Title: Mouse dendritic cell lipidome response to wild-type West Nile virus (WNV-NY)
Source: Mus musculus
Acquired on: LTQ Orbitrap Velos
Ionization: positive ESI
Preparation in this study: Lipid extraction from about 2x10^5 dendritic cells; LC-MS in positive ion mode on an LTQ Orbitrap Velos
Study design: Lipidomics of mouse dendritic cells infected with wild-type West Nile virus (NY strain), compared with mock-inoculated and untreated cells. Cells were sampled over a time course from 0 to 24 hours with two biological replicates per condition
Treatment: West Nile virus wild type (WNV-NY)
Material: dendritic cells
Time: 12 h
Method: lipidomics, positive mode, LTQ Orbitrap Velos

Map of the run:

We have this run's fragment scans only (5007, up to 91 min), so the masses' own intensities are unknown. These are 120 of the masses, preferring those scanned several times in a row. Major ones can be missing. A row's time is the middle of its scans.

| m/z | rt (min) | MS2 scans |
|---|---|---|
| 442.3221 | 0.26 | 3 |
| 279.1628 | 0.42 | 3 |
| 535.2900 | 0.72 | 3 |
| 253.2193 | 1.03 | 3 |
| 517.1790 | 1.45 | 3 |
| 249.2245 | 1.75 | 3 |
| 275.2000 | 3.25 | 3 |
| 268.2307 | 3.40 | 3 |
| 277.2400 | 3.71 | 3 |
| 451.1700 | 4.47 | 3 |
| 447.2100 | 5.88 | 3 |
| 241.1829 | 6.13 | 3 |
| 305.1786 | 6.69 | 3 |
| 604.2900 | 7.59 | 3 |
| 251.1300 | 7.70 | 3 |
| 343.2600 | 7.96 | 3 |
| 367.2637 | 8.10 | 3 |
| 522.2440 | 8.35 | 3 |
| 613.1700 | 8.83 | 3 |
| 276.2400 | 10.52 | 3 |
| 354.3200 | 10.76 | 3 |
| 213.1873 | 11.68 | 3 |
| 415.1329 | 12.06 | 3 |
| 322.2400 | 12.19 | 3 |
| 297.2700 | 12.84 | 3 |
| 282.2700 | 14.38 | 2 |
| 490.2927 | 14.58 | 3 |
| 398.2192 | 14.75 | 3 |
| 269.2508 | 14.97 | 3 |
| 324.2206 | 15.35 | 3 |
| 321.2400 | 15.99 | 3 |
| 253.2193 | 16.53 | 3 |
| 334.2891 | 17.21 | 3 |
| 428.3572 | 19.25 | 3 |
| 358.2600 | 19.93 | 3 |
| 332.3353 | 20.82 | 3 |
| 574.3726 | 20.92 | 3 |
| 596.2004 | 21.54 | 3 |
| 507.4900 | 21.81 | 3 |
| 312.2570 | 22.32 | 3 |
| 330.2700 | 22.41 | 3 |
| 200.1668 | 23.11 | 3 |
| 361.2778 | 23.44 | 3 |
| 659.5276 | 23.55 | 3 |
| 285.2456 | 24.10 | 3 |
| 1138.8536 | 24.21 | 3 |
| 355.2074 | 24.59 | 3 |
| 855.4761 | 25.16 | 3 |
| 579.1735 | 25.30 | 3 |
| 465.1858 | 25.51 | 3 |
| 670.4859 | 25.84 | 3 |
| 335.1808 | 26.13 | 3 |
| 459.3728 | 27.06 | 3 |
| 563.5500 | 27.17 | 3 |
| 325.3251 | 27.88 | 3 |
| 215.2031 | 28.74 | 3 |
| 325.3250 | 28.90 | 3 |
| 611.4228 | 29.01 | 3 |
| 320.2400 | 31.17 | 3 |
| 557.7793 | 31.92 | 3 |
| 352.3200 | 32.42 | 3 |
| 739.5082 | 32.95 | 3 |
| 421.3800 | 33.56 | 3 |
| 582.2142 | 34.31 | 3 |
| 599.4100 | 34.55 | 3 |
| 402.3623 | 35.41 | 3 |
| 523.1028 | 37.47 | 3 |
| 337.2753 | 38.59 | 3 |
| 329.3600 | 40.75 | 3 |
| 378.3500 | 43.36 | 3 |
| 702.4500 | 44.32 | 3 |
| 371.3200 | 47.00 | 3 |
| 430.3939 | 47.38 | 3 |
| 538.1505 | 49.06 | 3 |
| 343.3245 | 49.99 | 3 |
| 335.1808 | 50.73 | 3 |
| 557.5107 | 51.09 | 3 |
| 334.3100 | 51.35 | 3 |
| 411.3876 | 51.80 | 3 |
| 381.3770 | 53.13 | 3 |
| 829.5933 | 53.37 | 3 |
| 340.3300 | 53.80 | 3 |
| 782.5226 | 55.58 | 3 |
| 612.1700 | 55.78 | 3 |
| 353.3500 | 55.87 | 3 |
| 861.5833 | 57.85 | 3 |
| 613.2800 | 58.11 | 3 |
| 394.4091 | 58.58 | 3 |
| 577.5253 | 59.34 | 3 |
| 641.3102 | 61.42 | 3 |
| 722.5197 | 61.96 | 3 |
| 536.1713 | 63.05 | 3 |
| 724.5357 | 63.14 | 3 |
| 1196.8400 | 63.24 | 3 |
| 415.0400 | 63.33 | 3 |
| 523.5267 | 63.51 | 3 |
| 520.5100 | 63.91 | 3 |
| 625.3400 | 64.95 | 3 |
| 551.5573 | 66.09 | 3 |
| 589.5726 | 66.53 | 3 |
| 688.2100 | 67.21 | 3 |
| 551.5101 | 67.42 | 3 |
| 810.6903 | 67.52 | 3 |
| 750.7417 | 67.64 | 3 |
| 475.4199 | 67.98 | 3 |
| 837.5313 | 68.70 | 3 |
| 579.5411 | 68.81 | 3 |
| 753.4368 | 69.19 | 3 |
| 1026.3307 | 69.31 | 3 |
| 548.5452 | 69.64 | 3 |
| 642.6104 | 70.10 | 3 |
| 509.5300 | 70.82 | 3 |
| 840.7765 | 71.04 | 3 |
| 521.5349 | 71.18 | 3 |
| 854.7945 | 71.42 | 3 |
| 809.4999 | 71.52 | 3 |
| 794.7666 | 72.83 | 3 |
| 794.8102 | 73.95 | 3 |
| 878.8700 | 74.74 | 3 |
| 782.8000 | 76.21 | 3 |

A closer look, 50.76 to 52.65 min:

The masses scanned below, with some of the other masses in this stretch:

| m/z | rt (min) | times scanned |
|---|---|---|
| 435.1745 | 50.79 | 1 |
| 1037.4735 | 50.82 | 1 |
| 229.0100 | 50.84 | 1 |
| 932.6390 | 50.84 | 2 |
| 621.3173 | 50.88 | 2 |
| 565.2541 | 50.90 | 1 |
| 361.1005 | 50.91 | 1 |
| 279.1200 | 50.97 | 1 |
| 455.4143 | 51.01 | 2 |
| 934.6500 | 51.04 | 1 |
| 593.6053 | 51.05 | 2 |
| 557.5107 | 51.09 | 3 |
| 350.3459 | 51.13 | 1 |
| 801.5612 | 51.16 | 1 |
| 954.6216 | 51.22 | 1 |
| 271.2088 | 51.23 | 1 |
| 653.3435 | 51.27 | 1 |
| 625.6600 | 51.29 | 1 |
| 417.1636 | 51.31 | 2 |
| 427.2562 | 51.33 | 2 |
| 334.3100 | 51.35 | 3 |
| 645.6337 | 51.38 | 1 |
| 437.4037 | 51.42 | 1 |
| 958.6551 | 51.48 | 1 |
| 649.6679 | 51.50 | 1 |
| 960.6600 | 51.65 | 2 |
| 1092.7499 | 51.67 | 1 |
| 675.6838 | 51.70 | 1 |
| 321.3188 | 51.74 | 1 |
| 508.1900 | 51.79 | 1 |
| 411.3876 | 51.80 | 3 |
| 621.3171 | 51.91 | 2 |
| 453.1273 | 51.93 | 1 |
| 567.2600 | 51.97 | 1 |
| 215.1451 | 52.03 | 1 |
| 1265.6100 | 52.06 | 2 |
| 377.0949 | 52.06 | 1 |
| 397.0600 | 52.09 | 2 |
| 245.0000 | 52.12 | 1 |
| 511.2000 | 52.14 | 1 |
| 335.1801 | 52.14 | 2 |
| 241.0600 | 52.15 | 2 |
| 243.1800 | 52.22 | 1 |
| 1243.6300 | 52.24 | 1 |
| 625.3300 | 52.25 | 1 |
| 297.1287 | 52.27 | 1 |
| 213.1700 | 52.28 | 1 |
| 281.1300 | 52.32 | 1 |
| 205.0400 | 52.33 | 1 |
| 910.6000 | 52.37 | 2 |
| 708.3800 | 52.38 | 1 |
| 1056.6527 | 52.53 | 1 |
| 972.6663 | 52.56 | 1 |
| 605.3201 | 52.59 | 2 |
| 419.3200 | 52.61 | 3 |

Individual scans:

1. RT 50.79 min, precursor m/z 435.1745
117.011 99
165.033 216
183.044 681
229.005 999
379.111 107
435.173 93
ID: Ion C19H33O7P2+, likely [M+H]+ of C19H32O7P2; structure open. Estimated probability 0.94. Class: Benzene and substituted derivatives.
Candidates for C19H32O7P2 [M+H]+, with the chance of each:
  CC(C)(C)c1ccc(OP2OCC(CO)(COP(O)O)CO2)c(C(C)(C)C)c1 (in silico), p=0.20
  not listed, p=0.80
Peak assignments:
  165.033 = C5H10O4P+
  379.111 = C15H25O7P2+ (loss of C4H8)
  435.173 = C19H33O7P2+ precursor

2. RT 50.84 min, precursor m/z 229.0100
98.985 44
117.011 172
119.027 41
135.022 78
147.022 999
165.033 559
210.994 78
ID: Candidate ion formulas, none certain: C7H5N2O7+ 0.52; C5H10O8P+ 0.16. Top candidate: [M+H]+ of C7H4N2O7. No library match.

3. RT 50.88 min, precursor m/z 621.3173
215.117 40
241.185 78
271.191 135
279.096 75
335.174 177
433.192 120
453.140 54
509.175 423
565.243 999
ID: Ion formula C33H51O7P2+; adduct and structure open. This scan alone may not settle the call.

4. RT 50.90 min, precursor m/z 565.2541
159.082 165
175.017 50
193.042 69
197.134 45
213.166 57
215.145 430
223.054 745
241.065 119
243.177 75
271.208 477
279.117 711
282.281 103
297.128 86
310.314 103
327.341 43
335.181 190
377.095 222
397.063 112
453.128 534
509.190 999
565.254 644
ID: Tentative composition C29H43O7P2+. Estimated probability 0.58.
Peak assignments:
  159.082 = C11H11O+
  175.017 = C6H8O4P+
  213.166 = C16H21+
  215.145 = C15H19O+
  243.177 = C17H23O+
  271.208 = C19H27O+
  377.095 = C15H23O7P2+
  397.063 = C17H19O7P2+
  453.128 = C21H27O7P2+
  509.190 = C25H35O7P2+ (loss of C4H8)
  565.254 = C29H43O7P2+ precursor

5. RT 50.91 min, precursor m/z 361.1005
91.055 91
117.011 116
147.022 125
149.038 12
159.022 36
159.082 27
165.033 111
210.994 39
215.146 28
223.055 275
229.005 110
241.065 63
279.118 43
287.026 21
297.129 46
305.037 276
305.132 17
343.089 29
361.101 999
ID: Likely calcium adduct ion: CaC17H21O6+. Estimated probability 0.58.

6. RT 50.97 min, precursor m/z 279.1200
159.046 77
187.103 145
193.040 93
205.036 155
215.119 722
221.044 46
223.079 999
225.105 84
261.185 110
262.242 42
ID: Candidate ion formulas, none certain: C14H19N2O2S+ 0.16. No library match.

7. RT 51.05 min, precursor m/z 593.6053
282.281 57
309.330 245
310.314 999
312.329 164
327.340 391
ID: [M+H]+ of C38H76N2O2; probably CCCCCCCCCCCCCCCCCC(=O)NCCNC(=O)CCCCCCCCCCCCCCCCC or a near isomer. Estimated probability 0.73. Class: Fatty Acyls.
Peak assignments:
  282.281 = C18H36NO+
  309.330 = C20H41N2+
  310.314 = C20H40NO+
  312.329 = C20H42NO+
  327.340 = C20H43N2O+

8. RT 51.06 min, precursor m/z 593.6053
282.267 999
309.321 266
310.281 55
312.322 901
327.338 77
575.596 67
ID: Tentative composition C38H77N2O2+. This scan alone may not settle the call. Estimated probability 0.68.
Candidates for C38H76N2O2 [M+H]+, with the chance of each:
  CCCCCCCCCCCCCCCCCC(=O)NCCNC(=O)CCCCCCCCCCCCCCCCC, p=0.16
  not listed, p=0.84
Peak assignments:
  309.321 = C21H41O+
  327.338 = C20H43N2O+
  575.596 = C38H75N2O+ (loss of H2O)

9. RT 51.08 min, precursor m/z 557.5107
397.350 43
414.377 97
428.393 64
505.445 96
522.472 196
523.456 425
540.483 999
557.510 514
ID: Ion C36H65N2O2+, likely [M+H]+ of C36H64N2O2; structure open. Estimated probability 0.91.
Peak assignments:
  397.350 = C28H45O+
  414.377 = C28H48NO+
  428.393 = C29H50NO+
  522.472 = C36H60NO+ (loss of H2O + NH3)
  540.483 = C36H62NO2+ (loss of NH3)
  557.510 = C36H65N2O2+ precursor

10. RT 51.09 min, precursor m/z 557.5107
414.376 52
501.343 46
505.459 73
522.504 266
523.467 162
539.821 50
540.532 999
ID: Ion formula C36H65N2O2+; adduct and structure open. This scan alone may not settle the call. Much of the strong signal is not assigned to this ion.

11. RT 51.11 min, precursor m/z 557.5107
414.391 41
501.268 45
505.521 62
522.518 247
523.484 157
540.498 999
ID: Ion formula C36H65N2O2+; adduct and structure open. This scan alone may not settle the call.

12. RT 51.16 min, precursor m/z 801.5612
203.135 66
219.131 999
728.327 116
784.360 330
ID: Tentative composition C48H73N4O6+. This ion alone may not settle the call. Much of the strong signal is not assigned to this ion.

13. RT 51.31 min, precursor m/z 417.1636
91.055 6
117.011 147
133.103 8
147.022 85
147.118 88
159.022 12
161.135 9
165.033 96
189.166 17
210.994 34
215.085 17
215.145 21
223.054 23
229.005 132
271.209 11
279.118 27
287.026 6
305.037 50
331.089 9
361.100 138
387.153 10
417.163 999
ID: [M+H]+ of C19H30O6P2; a weak lead is CC(C)(C)c1ccc(OP2OCC3(COP(O)OC3)CO2)c(C(C)(C)C)c1 or something close to it. Estimated probability 0.51.
Candidates for C19H30O6P2 [M+H]+, with the chance of each:
  CC(C)(C)c1ccc(OP2OCC3(COP(O)OC3)CO2)c(C(C)(C)C)c1, p=0.35
  not listed, p=0.65
Peak assignments:
  91.055 = C7H7+
  133.103 = C10H13+
  147.022 = C5H8O3P+
  147.118 = C11H15+
  159.022 = C6H8O3P+
  161.135 = C12H17+
  189.166 = C14H21+
  210.994 = C5H9O5P2+
  215.085 = C10H16O3P+
  215.145 = C15H19O+
  287.026 = C11H13O5P2+
  305.037 = C11H15O6P2+
  331.089 = C14H21O5P2+ (loss of C5H10O)
  361.100 = C15H23O6P2+ (loss of C4H8)
  387.153 = C18H29O5P2+ (loss of CH2O)
  417.163 = C19H31O6P2+ precursor

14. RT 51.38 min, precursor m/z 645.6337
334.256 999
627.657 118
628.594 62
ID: Candidate ion formulas, none certain: C42H81N2O2+ 0.15. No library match.

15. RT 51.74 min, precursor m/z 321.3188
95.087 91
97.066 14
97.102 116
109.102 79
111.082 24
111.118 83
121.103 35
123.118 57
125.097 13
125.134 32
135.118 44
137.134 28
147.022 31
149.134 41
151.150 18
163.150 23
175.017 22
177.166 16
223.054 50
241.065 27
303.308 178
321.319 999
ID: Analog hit: Lactobacillic acid | CCCCCCC1CC1CCCCCCCCCC(=O)O | [M+H-H2O]+ | delta +42.0470 | +C3H6. 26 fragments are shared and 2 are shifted. That gives C22H41O+. The formula is firmer than the structure.
Peak assignments:
  95.087 = C7H11+
  97.066 = C6H9O+
  97.102 = C7H13+
  109.102 = C8H13+
  111.082 = C7H11O+
  111.118 = C8H15+
  121.103 = C9H13+
  123.118 = C9H15+
  125.097 = C8H13O+
  125.134 = C9H17+
  135.118 = C10H15+
  137.134 = C10H17+
  149.134 = C11H17+
  151.150 = C11H19+
  163.150 = C12H19+
  177.166 = C13H21+
  303.308 = C22H39+ (loss of H2O)
  321.319 = C22H41O+ precursor

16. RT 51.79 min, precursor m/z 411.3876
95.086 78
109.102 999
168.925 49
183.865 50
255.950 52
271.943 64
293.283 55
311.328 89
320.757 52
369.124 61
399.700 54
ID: Tentative composition C26H51O3+. Estimated probability 0.51.
Candidates for C26H50O3 [M+H]+, with the chance of each:
  4-(oxolan-2-yl)butan-2-yl octadecanoate, CCCCCCCCCCCCCCCCCC(=O)OC(C)CCC1CCCO1, p=0.20
  6-(oxiran-2-yl)hexyl octadecanoate, CCCCCCCCCCCCCCCCCC(=O)OCCCCCCC1CO1, p=0.04
  octyl (Z,12R)-12-hydroxyoctadec-9-enoate, CCCCCCCCOC(=O)CCCCCCCC=CCC(O)CCCCCC, p=0.03
  not listed, p=0.73
Peak assignments:
  95.086 = C7H11+
  109.102 = C8H13+

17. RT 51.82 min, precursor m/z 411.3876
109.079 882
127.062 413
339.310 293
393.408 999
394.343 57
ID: Tentative composition C26H51O3+. This scan alone may not settle the call. Much of the strong signal is not assigned to this ion.

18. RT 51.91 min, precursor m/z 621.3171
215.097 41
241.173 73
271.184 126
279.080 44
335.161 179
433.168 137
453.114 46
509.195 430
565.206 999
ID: Ion formula C33H51O7P2+; adduct and structure open. This scan alone may not settle the call.

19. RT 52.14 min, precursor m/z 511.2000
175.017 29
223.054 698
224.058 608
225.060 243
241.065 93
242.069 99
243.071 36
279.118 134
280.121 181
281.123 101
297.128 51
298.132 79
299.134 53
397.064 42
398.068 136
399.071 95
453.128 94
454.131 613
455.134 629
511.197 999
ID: Candidate ion formulas, none certain: C28H31O9+ 0.44. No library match.

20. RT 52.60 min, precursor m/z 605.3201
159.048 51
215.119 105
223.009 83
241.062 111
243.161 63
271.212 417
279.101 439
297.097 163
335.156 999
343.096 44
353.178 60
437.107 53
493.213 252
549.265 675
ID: [M+H]+ of C33H50O6P2, probably Bis (2,4-di-tert-butylphenyl) pentaerythritol diphosphite, CC(C)(C)c1ccc(OP2OCC3(CO2)COP(Oc2ccc(C(C)(C)C)cc2C(C)(C)C)OC3)c(C(C)(C)C)c1. This scan alone may not settle the call. Estimated probability 0.73.
Candidates for C33H50O6P2 [M+H]+, with the chance of each:
  Bis (2,4-di-tert-butylphenyl) pentaerythritol diphosphite, CC(C)(C)c1ccc(OP2OCC3(CO2)COP(Oc2ccc(C(C)(C)C)cc2C(C)(C)C)OC3)c(C(C)(C)C)c1, p=0.73
  not listed, p=0.27
Peak assignments:
  549.265 = C29H43O6P2+ (loss of C4H8)

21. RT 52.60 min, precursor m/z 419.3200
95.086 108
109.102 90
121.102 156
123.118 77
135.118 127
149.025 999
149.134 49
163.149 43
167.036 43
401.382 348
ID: Tentative composition C26H43O4+. This scan alone may not settle the call. Estimated probability 0.69.
Peak assignments:
  95.086 = C7H11+
  109.102 = C8H13+
  121.102 = C9H13+
  123.118 = C9H15+
  135.118 = C10H15+
  149.025 = C8H5O3+
  149.134 = C11H17+
  163.149 = C12H19+
  167.036 = C8H7O4+

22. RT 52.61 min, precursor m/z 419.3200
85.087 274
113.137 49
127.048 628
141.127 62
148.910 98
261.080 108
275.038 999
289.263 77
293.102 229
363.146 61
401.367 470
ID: Tentative composition C26H43O4+. This scan alone may not settle the call. Much of the strong signal is not assigned to this ion.

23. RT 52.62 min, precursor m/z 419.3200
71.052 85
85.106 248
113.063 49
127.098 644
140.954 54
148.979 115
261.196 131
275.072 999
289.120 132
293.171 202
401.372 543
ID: Tentative composition C26H43O4+. This scan alone may not settle the call. Much of the strong signal is not assigned to this ion.

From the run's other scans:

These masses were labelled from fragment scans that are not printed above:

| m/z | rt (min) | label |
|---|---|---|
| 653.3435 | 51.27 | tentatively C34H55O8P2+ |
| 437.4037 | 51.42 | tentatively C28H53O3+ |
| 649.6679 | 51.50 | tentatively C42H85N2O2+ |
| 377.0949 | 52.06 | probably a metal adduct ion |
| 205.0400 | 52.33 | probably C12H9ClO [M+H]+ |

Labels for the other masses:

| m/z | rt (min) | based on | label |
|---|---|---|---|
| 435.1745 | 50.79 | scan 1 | probably C19H32O7P2 [M+H]+ |
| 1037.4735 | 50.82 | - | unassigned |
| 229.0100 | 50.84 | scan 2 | unassigned |
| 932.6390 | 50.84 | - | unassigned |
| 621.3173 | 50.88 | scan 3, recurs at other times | probably C33H51O7P2+ (perhaps background, or a peak's tail) |
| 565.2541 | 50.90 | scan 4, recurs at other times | tentatively C29H43O7P2+ (perhaps background, or a peak's tail) |
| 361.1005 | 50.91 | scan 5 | probably a calcium adduct ion |
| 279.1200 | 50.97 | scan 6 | unassigned |
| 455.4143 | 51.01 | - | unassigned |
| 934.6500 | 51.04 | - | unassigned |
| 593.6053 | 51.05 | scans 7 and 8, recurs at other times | likely CCCCCCCCCCCCCCCCCC(=O)NCCNC(=O)CCCCCCCCCCCCCCCCC or an isomer, C38H76N2O2 [M+H]+, usually a lab contaminant (perhaps background, or a peak's tail) |
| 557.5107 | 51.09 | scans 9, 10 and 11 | probably C36H64N2O2 [M+H]+ |
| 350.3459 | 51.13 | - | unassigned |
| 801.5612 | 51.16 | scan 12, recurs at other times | tentatively C48H73N4O6+ (the spectrum may be mixed) (perhaps background, or a peak's tail) |
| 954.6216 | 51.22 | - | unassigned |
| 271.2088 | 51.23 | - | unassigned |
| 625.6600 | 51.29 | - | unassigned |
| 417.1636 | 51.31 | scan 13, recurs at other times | tentatively CC(C)(C)c1ccc(OP2OCC3(COP(O)OC3)CO2)c(C(C)(C)C)c1 or an isomer, C19H30O6P2 [M+H]+, usually a lab contaminant (perhaps background, or a peak's tail) |
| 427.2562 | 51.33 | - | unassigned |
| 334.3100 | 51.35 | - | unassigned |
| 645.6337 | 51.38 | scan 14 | unassigned |
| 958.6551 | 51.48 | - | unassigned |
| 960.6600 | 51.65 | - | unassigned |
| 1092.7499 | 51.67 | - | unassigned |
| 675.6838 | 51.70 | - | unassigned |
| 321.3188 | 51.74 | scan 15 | C22H41O+ |
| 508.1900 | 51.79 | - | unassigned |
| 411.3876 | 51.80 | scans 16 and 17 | tentatively C26H51O3+ |
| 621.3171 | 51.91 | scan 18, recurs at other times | probably C33H51O7P2+ (perhaps background, or a peak's tail) |
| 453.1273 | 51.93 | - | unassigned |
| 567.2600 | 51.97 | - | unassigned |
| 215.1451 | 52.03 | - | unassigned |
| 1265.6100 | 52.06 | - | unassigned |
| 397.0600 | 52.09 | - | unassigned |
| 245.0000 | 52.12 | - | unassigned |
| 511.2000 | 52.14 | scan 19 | unassigned |
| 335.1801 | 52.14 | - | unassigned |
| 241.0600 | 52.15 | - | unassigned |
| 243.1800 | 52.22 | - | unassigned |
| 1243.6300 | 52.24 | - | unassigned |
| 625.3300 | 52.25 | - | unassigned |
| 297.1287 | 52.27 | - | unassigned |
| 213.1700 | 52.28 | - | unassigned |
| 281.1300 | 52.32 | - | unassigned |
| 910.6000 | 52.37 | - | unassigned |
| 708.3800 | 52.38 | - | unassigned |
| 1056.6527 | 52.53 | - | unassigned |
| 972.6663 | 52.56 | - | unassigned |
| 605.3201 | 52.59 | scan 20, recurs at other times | likely Bis (2,4-di-tert-butylphenyl) pentaerythritol diphosphite, C33H50O6P2 [M+H]+, usually a lab contaminant (perhaps background, or a peak's tail) |
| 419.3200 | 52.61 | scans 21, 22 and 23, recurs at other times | tentatively C26H43O4+ (perhaps background, or a peak's tail) |